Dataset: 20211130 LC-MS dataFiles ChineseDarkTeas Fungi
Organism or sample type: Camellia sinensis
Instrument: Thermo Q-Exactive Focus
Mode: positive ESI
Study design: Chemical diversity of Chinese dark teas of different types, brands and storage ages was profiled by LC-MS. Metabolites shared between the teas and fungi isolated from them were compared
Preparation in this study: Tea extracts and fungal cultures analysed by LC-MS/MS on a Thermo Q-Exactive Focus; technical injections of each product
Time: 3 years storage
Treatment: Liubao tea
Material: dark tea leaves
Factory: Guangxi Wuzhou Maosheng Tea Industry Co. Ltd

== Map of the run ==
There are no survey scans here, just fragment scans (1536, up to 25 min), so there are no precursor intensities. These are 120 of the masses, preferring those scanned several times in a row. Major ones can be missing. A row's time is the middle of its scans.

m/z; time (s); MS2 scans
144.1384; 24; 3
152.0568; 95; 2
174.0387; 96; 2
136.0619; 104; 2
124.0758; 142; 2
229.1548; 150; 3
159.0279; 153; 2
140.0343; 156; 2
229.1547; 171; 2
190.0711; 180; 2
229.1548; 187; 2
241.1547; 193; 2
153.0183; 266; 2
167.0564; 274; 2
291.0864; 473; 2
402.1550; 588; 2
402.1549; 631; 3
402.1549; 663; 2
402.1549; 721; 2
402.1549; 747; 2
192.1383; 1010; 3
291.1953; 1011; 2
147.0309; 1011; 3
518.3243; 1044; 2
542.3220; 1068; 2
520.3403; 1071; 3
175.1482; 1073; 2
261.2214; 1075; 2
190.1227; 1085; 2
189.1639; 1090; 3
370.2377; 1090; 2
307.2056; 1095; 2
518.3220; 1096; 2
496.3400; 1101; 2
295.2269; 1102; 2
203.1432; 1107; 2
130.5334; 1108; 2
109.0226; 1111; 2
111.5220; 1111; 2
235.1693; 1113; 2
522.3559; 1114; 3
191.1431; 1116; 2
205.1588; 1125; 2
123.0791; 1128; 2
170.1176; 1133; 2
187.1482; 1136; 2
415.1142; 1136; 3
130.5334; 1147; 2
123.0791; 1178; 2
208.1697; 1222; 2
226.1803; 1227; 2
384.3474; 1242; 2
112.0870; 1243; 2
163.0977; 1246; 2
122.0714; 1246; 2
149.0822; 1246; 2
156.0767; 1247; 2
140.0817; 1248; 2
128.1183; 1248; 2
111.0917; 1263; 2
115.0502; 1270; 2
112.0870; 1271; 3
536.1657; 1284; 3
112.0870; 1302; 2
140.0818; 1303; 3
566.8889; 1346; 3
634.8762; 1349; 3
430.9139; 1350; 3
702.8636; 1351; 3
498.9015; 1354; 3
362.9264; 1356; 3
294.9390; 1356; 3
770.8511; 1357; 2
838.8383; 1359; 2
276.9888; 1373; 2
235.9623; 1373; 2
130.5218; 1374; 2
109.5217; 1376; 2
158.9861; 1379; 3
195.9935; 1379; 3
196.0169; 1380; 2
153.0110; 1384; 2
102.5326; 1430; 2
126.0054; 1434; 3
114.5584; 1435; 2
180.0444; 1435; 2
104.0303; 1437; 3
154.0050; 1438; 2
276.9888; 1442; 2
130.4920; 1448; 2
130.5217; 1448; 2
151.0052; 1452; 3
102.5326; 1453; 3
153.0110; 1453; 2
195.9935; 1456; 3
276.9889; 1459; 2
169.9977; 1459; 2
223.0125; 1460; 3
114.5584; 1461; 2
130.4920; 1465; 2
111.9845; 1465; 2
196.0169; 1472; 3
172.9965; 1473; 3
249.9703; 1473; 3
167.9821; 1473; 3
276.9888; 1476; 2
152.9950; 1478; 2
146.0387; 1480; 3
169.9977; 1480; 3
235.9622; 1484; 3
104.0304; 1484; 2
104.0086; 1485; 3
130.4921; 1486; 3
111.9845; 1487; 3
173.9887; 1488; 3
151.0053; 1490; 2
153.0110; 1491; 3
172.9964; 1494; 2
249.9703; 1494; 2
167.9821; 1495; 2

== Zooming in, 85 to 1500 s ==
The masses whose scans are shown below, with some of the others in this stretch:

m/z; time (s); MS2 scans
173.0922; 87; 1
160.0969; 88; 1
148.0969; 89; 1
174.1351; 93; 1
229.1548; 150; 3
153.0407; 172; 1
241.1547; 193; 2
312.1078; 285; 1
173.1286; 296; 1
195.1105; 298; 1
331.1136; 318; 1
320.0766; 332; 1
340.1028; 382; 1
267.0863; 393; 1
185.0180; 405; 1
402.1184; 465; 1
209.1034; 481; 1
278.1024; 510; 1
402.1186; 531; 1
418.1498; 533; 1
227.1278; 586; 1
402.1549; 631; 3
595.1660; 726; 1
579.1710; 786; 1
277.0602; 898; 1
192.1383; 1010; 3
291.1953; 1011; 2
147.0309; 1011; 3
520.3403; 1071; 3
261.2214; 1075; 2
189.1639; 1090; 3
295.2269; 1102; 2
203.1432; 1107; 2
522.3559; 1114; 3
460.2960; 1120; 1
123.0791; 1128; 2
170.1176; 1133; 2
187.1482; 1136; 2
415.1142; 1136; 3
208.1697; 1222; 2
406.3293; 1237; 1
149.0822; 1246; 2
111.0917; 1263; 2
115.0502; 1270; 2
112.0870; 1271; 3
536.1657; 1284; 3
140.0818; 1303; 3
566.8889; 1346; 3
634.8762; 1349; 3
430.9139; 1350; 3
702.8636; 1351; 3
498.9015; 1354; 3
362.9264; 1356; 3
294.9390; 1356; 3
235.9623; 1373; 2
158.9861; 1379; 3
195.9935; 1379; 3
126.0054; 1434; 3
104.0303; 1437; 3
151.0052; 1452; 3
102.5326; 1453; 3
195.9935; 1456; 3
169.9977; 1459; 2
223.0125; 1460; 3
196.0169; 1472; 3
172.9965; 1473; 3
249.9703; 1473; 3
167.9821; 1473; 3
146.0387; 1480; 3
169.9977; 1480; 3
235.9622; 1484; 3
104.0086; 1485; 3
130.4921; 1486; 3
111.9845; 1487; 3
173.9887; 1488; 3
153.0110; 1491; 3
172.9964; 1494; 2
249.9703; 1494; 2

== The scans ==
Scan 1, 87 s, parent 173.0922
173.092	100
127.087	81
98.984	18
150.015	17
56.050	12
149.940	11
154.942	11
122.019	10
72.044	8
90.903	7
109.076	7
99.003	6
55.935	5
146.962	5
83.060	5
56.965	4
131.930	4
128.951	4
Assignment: The ion is C7H13N2O3+. Estimated probability 0.97. Class: Carboxylic acids and derivatives.
Peak formulas, by exact mass: m/z 56.050 C3H6N+ | m/z 72.044 C3H6NO+ | m/z 83.060 C4H7N2+ (loss of C3H6O3) | m/z 109.076 C6H9N2+ (loss of CH2O2 + H2O) | m/z 127.087 C6H11N2O+ (loss of CH2O2) | m/z 173.092 C7H13N2O3+ precursor

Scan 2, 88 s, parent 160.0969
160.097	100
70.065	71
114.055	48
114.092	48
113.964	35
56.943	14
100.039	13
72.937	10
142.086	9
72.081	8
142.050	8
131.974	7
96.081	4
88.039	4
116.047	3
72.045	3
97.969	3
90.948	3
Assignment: C7H14NO3+; most likely C7H13NO3 as [M+H]+. No structure assigned. Estimated probability 0.89.
Chance of each structure for C7H13NO3 [M+H]+: 0.42 Medicanine, O=C(O)C1CCN1CCCO | 0.06 1-(2-hydroxyethyl)pyrrolidine-2-carboxylic acid, O=C(O)C1CCCN1CCO | 0.05 1-(1-hydroxyethyl)pyrrolidine-2-carboxylic acid, CC(O)N1CCCC1C(=O)O | 0.47 none of these
Peak formulas, by exact mass: m/z 70.065 C4H8N+ (loss of C3H6O3) | m/z 72.045 C3H6NO+ (loss of C4H8O2) | m/z 72.081 C4H10N+ (loss of C3H4O3) | m/z 88.039 C3H6NO2+ (loss of C4H8O) | m/z 96.081 C6H10N+ (loss of CH2O2 + H2O) | m/z 100.039 C4H6NO2+ (loss of C3H8O) | m/z 114.055 C5H8NO2+ (loss of C2H6O) | m/z 114.092 C6H12NO+ (loss of CH2O2) | m/z 142.086 C7H12NO2+ (loss of H2O) | m/z 160.097 C7H14NO3+ precursor

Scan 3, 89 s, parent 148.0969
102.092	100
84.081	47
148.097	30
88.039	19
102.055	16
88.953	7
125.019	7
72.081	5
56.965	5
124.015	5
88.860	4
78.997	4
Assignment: The ion is C6H14NO3+. Estimated probability 1.00. Class: Carboxylic acids and derivatives.
Peak formulas, by exact mass: m/z 72.081 C4H10N+ (loss of C2H4O3) | m/z 84.081 C5H10N+ (loss of CH2O2 + H2O) | m/z 88.039 C3H6NO2+ (loss of C3H8O) | m/z 102.055 C4H8NO2+ (loss of C2H6O) | m/z 102.092 C5H12NO+ (loss of CH2O2) | m/z 148.097 C6H14NO3+ precursor

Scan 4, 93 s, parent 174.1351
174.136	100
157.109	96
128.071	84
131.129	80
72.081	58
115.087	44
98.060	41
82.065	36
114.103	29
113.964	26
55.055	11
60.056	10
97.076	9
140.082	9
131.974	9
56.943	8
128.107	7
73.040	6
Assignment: C6H16N5O+; most likely C6H15N5O as [M+H]+. No structure assigned. Estimated probability 0.98. Class: Carboxylic acids and derivatives.
Chance of each structure for C6H15N5O [M+H]+: 0.20 4-(diaminomethylideneamino)butylurea, N=C(N)NCCCCNC(N)=O (in silico) | 0.80 none of these
Peak formulas, by exact mass: m/z 72.081 C4H10N+ | m/z 73.040 C2H5N2O+ | m/z 97.076 C5H9N2+ (loss of CH7N3O) | m/z 114.103 C5H12N3+ (loss of CH4N2O) | m/z 115.087 C5H11N2O+ (loss of CH5N3) | m/z 131.129 C5H15N4+ (loss of HNCO) | m/z 157.109 C6H13N4O+ (loss of NH3) | m/z 174.136 C6H16N5O+ precursor

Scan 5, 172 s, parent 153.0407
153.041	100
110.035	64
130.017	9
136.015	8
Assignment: C5H5N4O2+; most likely C5H4N4O2 as [M+H]+. No structure assigned. Estimated probability 0.98.
Chance of each structure for C5H4N4O2 [M+H]+: 0.36 Oxypurinol, O=c1nc2[nH][nH]cc-2c(=O)[nH]1 | 0.64 none of these
Peak formulas, by exact mass: m/z 110.035 C4H4N3O+ (loss of HNCO) | m/z 153.041 C5H5N4O2+ precursor

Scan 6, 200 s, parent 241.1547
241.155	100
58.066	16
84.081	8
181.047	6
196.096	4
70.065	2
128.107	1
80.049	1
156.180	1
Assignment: The ion is C12H21N2O3+. Estimated probability 1.00. Class: Carboxylic acids and derivatives.
Peak formulas, by exact mass: m/z 58.066 C3H8N+ | m/z 70.065 C4H8N+ | m/z 80.049 C5H6N+ | m/z 84.081 C5H10N+ | m/z 128.107 C7H14NO+ | m/z 196.096 C10H14NO3+ (loss of C2H7N) | m/z 241.155 C12H21N2O3+ precursor

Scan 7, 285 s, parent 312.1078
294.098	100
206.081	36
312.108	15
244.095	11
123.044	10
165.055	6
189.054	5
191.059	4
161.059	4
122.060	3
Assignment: [M+H]+ of C14H17NO7; best candidate, uncertain: O=C(O)CCC(NC(Cc1ccc(O)cc1)C(=O)O)C(=O)O. Estimated probability 0.68.
Chance of each structure for C14H17NO7 [M+H]+: 0.68 O=C(O)CCC(NC(Cc1ccc(O)cc1)C(=O)O)C(=O)O | 0.09 CC(=O)OCC(NC(Cc1ccc(O)cc1)C(=O)O)C(=O)O | 0.23 none of these
Peak formulas, by exact mass: m/z 123.044 C7H7O2+ | m/z 165.055 C9H9O3+ | m/z 189.054 C11H9O3+ | m/z 206.081 C11H12NO3+ | m/z 244.095 C11H16O6+• | m/z 294.098 C14H16NO6+ (loss of H2O) | m/z 312.108 C14H18NO7+ precursor

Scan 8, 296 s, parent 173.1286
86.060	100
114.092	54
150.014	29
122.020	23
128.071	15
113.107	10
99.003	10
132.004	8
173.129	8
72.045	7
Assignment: [M+H]+ of C8H16N2O2; best candidate, uncertain: 4-acetamido-N,N-dimethylbutanamide, CC(=O)NCCCC(=O)N(C)C. Estimated probability 0.50. Class: Carboxylic acids and derivatives.
Chance of each structure for C8H16N2O2 [M+H]+: 0.50 4-acetamido-N,N-dimethylbutanamide, CC(=O)NCCCC(=O)N(C)C | 0.08 CCNC(=O)CCCNC(C)=O (in silico) | 0.42 none of these
Peak formulas, by exact mass: m/z 72.045 C3H6NO+ | m/z 86.060 C4H8NO+ (loss of C4H9NO) | m/z 113.107 C6H13N2+ (loss of C2H4O2) | m/z 114.092 C6H12NO+ (loss of C2H5NO) | m/z 128.071 C6H10NO2+ (loss of C2H7N) | m/z 173.129 C8H17N2O2+ precursor

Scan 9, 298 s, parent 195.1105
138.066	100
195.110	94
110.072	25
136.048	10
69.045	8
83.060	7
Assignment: Elutes with scan 8, and together they fit one molecule, C8H16N2O2, as [M+H]+ there and [M+Na]+ here. That would make the ion C8H16N2NaO2+.
Peak formulas, by exact mass: m/z 69.045 C3H5N2+ | m/z 83.060 C4H7N2+ | m/z 195.110 C8H16N2NaO2+ precursor

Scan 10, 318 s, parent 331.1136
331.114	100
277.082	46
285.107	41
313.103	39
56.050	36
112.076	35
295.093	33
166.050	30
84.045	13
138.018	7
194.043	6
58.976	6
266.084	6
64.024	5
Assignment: Mass differences fit H2O to 313.103, 2 H2O to 295.093, 3 H2O to 277.082. Fragments with one fitting formula: 112.076 C6H10NO+, 84.045 C4H6NO+, 56.050 C3H6N+. Commonly read as 84.045 (glutamate or glutamine fragment), though other structures fit.

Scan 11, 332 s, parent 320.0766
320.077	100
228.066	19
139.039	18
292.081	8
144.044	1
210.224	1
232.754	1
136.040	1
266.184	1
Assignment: Tentative composition C15H14NO7+. Estimated probability 0.85.
Peak formulas, by exact mass: m/z 136.040 C7H6NO2+ | m/z 139.039 C7H7O3+ | m/z 144.044 C9H6NO+ | m/z 228.066 C13H10NO3+ (loss of C2H4O4) | m/z 292.081 C14H14NO6+ (loss of CO) | m/z 320.077 C15H14NO7+ precursor

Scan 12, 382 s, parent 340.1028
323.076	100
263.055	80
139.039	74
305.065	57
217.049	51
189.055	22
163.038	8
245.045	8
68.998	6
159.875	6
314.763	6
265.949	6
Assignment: C15H18NO8+; most likely C15H14O8 as [M+NH4]+. No structure assigned. Estimated probability 0.98.
Peak formulas, by exact mass: m/z 68.998 C3HO2+ | m/z 139.039 C7H7O3+ | m/z 163.038 C9H7O3+ | m/z 189.055 C11H9O3+ | m/z 217.049 C12H9O4+ | m/z 245.045 C13H9O5+ | m/z 263.055 C13H11O6+ (loss of C2H7NO2) | m/z 323.076 C15H15O8+ (loss of NH3)

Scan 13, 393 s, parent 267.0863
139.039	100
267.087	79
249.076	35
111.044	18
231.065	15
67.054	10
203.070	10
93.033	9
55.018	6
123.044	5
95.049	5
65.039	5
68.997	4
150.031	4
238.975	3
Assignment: C13H15O6+; most likely C13H14O6 as [M+H]+. No structure assigned. Estimated probability 0.96.
Peak formulas, by exact mass: m/z 55.018 C3H3O+ | m/z 65.039 C5H5+ | m/z 67.054 C5H7+ | m/z 68.997 C3HO2+ | m/z 93.033 C6H5O+ | m/z 95.049 C6H7O+ | m/z 111.044 C6H7O2+ | m/z 123.044 C7H7O2+ | m/z 139.039 C7H7O3+ | m/z 203.070 C12H11O3+ (loss of CH2O2 + H2O) | m/z 231.065 C13H11O4+ (loss of 2 H2O) | m/z 249.076 C13H13O5+ (loss of H2O) | m/z 267.087 C13H15O6+ precursor

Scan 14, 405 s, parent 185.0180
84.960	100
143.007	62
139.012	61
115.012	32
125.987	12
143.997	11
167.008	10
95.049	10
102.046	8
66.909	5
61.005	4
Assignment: Mass differences fit H2O to 167.008, C2H2O to 143.007, CH2O2 to 139.012.

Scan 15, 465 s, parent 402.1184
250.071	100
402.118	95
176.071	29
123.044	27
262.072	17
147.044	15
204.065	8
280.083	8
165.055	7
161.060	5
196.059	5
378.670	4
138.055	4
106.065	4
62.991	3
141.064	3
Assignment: C20H20NO8+; most likely C20H19NO8 as [M+H]+. No structure assigned. Estimated probability 0.79.
Chance of each structure for C20H19NO8 [M+H]+: 0.14 O=C(O)C1CCC(=O)N1c1cc(O)cc2c1CC(O)C(c1ccc(O)c(O)c1)O2 (in silico) | 0.03 O=C(O)C1=CCC(c2c(O)cc(O)c3c2OC(c2ccc(O)c(O)c2)C(O)C3)N1 (in silico) | 0.83 none of these
Peak formulas, by exact mass: m/z 123.044 C7H7O2+ | m/z 138.055 C7H8NO2+ | m/z 147.044 C9H7O2+ | m/z 161.060 C10H9O2+ | m/z 165.055 C9H9O3+ | m/z 176.071 C10H10NO2+ | m/z 204.065 C11H10NO3+ | m/z 250.071 C12H12NO5+ | m/z 262.072 C13H12NO5+ | m/z 402.118 C20H20NO8+ precursor

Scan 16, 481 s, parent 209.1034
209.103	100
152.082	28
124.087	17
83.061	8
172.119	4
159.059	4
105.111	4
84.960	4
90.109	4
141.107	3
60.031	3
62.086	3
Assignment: C9H13N4O2+; most likely C9H12N4O2 as [M+H]+. No structure assigned. Estimated probability 0.96.
Chance of each structure for C9H12N4O2 [M+H]+: 0.45 8-methylcaffeine, Cc1nc2c(c(=O)n(C)c(=O)n2C)n1C | 0.55 none of these
Peak formulas, by exact mass: m/z 83.061 C4H7N2+ | m/z 124.087 C6H10N3+ (loss of C3H3NO2) | m/z 152.082 C7H10N3O+ (loss of C2H3NO) | m/z 209.103 C9H13N4O2+ precursor

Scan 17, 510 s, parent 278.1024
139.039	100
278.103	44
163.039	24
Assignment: Tentative composition C14H16NO5+. Estimated probability 0.75.
Peak formulas, by exact mass: m/z 139.039 C7H7O3+ | m/z 163.039 C9H7O3+ | m/z 278.103 C14H16NO5+ precursor

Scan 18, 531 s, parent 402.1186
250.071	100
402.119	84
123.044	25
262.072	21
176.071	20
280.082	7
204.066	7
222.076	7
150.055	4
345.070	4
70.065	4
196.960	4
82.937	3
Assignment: Tentative composition C20H20NO8+. Estimated probability 0.79.
Peak formulas, by exact mass: m/z 123.044 C7H7O2+ | m/z 150.055 C8H8NO2+ | m/z 176.071 C10H10NO2+ | m/z 204.066 C11H10NO3+ | m/z 222.076 C11H12NO4+ | m/z 250.071 C12H12NO5+ | m/z 262.072 C13H12NO5+ | m/z 280.082 C13H14NO6+ | m/z 402.119 C20H20NO8+ precursor

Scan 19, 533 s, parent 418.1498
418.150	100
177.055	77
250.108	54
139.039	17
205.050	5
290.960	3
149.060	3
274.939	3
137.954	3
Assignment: The ion is C21H24NO8+. Estimated probability 1.00. Class: Flavonoids.
Peak formulas, by exact mass: m/z 139.039 C7H7O3+ | m/z 177.055 C10H9O3+ | m/z 205.050 C11H9O4+ | m/z 250.108 C13H16NO4+ | m/z 418.150 C21H24NO8+ precursor

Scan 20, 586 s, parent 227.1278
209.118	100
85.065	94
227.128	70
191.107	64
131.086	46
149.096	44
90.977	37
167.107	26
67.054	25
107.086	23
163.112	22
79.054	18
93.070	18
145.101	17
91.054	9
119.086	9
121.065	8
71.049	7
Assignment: Level 3: C12H18O4 | [M+H]+ | 12-hydroxyjasmonic acid or isomer | O=C(O)CC1CCC(=O)C1CC=CCCO. (Lipids and lipid-like molecules > Fatty Acyls).
Peak formulas, by exact mass: m/z 67.054 C5H7+ | m/z 71.049 C4H7O+ | m/z 79.054 C6H7+ | m/z 85.065 C5H9O+ | m/z 93.070 C7H9+ | m/z 119.086 C9H11+ | m/z 131.086 C10H11+ | m/z 145.101 C11H13+ | m/z 149.096 C10H13O+ (loss of C2H6O3) | m/z 163.112 C11H15O+ (loss of CH2O2 + H2O) | m/z 167.107 C10H15O2+ (loss of C2H4O2) | m/z 191.107 C12H15O2+ (loss of 2 H2O) | m/z 209.118 C12H17O3+ (loss of H2O) | m/z 227.128 C12H19O4+ precursor

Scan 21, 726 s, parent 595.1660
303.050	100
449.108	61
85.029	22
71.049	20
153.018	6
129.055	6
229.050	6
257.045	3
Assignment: [M+H]+ of Quercetin-3,7-O-alpha-L-dirhamnopyranoside (C27H30O15); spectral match. CC1OC(Oc2cc(O)c3c(=O)c(OC4OC(C)C(O)C(O)C4O)c(-c4ccc(O)c(O)c4)oc3c2)C(O)C(O)C1O Isomers are not excluded. Belongs to Phenylpropanoids and polyketides > Flavonoids.
Peak formulas, by exact mass: m/z 71.049 C4H7O+ | m/z 85.029 C4H5O2+ | m/z 129.055 C6H9O3+ | m/z 303.050 C15H11O7+ | m/z 449.108 C21H21O11+

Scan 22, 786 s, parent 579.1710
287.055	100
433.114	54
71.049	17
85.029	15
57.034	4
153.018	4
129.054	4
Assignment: Putatively Kaempferitrin (C27H30O14, [M+H]+): CC1OC(Oc2cc(O)c3c(=O)c(OC4OC(C)C(O)C(O)C4O)c(-c4ccc(O)cc4)oc3c2)C(O)C(O)C1O Isomers are not excluded. Compound class: Flavonoids.
Peak formulas, by exact mass: m/z 57.034 C3H5O+ | m/z 71.049 C4H7O+ | m/z 85.029 C4H5O2+ | m/z 129.054 C6H9O3+ | m/z 153.018 C7H5O4+ | m/z 287.055 C15H11O6+ | m/z 433.114 C21H21O10+

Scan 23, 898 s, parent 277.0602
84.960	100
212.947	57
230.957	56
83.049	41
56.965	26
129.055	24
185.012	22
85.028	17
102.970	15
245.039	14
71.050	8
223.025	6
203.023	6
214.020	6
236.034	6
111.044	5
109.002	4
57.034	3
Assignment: Fragments with one fitting formula: 129.055 C6H9O3+, 85.028 C4H5O2+, 83.049 C5H7O+, 71.050 C4H7O+.

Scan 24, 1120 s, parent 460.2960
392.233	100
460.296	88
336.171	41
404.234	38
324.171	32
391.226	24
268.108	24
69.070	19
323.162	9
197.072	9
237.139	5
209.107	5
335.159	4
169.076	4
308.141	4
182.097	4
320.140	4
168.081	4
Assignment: C29H38N3O2+; most likely C29H37N3O2 as [M+H]+. No structure assigned. Estimated probability 0.97.
Chance of each structure for C29H37N3O2 [M+H]+: 0.08 Dehydroechinulin, C=CC(C)(C)c1[nH]c2c(CC=C(C)C)cc(CC=C(C)C)cc2c1C=C1NC(=O)C(C)NC1=O | 0.07 Cristatin A, C=CC(C)(C)c1[nH]c2c(CC=C(C)C)c(CC=C(C)C)ccc2c1C=C1NC(=O)C(C)NC1=O | 0.05 Dehydrovariecolorin L, C=CC(C)(C)c1[nH]c2ccc(CC=C(C)C)c(CC=C(C)C)c2c1C=C1NC(=O)C(C)NC1=O | 0.80 none of these
Peak formulas, by exact mass: m/z 69.070 C5H9+ | m/z 169.076 C11H9N2+ | m/z 182.097 C13H12N+ | m/z 197.072 C12H9N2O+ | m/z 209.107 C14H13N2+ | m/z 237.139 C16H17N2+ | m/z 268.108 C15H14N3O2+ | m/z 308.141 C18H18N3O2+ | m/z 324.171 C19H22N3O2+ | m/z 336.171 C20H22N3O2+ | m/z 391.226 C24H29N3O2+• | m/z 392.233 C24H30N3O2+ (loss of C5H8) | m/z 404.234 C25H30N3O2+ (loss of C4H8) | m/z 460.296 C29H38N3O2+ precursor

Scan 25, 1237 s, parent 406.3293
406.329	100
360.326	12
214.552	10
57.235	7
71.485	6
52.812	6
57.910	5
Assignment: The ion is C23H45NNaO3+. Another ion of the same compound would help confirm this.

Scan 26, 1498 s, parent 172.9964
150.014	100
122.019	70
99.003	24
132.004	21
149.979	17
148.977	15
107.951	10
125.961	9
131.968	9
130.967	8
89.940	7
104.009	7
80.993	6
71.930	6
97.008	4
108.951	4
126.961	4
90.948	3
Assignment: Likely inorganic or metal-containing ion. A better scan would help confirm this. Estimated probability 0.78.

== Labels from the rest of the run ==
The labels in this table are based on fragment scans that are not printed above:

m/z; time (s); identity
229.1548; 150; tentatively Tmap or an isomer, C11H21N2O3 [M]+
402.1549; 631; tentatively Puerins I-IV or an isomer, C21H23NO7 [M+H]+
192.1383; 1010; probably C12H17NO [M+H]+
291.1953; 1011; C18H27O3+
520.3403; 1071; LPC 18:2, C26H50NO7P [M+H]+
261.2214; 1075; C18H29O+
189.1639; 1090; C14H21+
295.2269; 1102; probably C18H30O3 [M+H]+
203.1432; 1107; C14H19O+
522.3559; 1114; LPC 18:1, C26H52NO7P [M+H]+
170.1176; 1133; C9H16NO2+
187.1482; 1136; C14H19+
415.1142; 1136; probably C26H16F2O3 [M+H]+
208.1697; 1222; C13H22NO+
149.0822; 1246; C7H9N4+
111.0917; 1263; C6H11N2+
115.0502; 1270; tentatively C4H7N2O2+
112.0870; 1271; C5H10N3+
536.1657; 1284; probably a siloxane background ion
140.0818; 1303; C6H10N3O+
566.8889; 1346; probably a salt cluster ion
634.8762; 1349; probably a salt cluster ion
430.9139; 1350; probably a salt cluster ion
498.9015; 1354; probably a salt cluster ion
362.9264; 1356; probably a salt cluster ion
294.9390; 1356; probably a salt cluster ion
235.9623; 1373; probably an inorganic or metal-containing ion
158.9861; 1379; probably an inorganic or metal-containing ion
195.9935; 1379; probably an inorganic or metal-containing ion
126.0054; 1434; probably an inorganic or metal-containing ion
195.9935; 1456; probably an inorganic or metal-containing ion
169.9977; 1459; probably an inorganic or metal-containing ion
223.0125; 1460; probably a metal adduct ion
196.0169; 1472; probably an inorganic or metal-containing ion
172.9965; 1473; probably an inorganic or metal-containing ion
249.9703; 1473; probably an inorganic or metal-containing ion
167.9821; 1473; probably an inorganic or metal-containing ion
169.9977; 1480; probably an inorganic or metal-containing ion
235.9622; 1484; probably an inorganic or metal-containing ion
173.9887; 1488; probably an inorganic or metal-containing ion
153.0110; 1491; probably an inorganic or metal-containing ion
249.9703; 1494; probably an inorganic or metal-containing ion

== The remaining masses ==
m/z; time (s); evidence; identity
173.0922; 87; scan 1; C7H13N2O3+
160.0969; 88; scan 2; probably C7H13NO3 [M+H]+
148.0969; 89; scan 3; C6H14NO3+
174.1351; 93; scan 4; probably C6H15N5O [M+H]+
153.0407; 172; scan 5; probably C5H4N4O2 [M+H]+
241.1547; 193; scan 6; C12H21N2O3+
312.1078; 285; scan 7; tentatively O=C(O)CCC(NC(Cc1ccc(O)cc1)C(=O)O)C(=O)O, C14H17NO7 [M+H]+
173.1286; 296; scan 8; tentatively 4-acetamido-N,N-dimethylbutanamide, C8H16N2O2 [M+H]+
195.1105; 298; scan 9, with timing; probably [M+Na]+ of the molecule that gives 173.1286 (tentatively 4-acetamido-N,N-dimethylbutanamide)
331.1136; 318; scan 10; unassigned
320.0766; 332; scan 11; tentatively C15H14NO7+
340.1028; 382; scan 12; probably C15H14O8 [M+NH4]+
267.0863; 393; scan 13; probably C13H14O6 [M+H]+
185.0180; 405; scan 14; unassigned
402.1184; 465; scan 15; probably C20H19NO8 [M+H]+
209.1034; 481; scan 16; probably C9H12N4O2 [M+H]+
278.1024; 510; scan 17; tentatively C14H16NO5+
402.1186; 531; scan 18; tentatively C20H20NO8+
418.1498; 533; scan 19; C21H24NO8+
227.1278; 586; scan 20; tentatively 12-hydroxyjasmonic acid or an isomer, C12H18O4 [M+H]+
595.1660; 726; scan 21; putatively Quercetin-3,7-O-alpha-L-dirhamnopyranoside or an isomer, C27H30O15 [M+H]+
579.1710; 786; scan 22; putatively Kaempferitrin or an isomer, C27H30O14 [M+H]+
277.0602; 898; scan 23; unassigned
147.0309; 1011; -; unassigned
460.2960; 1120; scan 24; probably C29H37N3O2 [M+H]+
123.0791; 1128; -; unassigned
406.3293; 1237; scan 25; probably C23H45NNaO3+
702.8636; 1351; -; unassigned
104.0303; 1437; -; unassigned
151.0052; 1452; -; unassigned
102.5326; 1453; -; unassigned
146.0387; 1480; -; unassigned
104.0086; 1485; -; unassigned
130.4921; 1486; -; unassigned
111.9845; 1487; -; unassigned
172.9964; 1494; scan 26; probably an inorganic or metal-containing ion

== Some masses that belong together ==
- At 296 s, 2 masses probably come from one molecule, tentatively 4-acetamido-N,N-dimethylbutanamide (C8H16N2O2): 173.1286 [M+H]+ and 195.1105 [M+Na]+.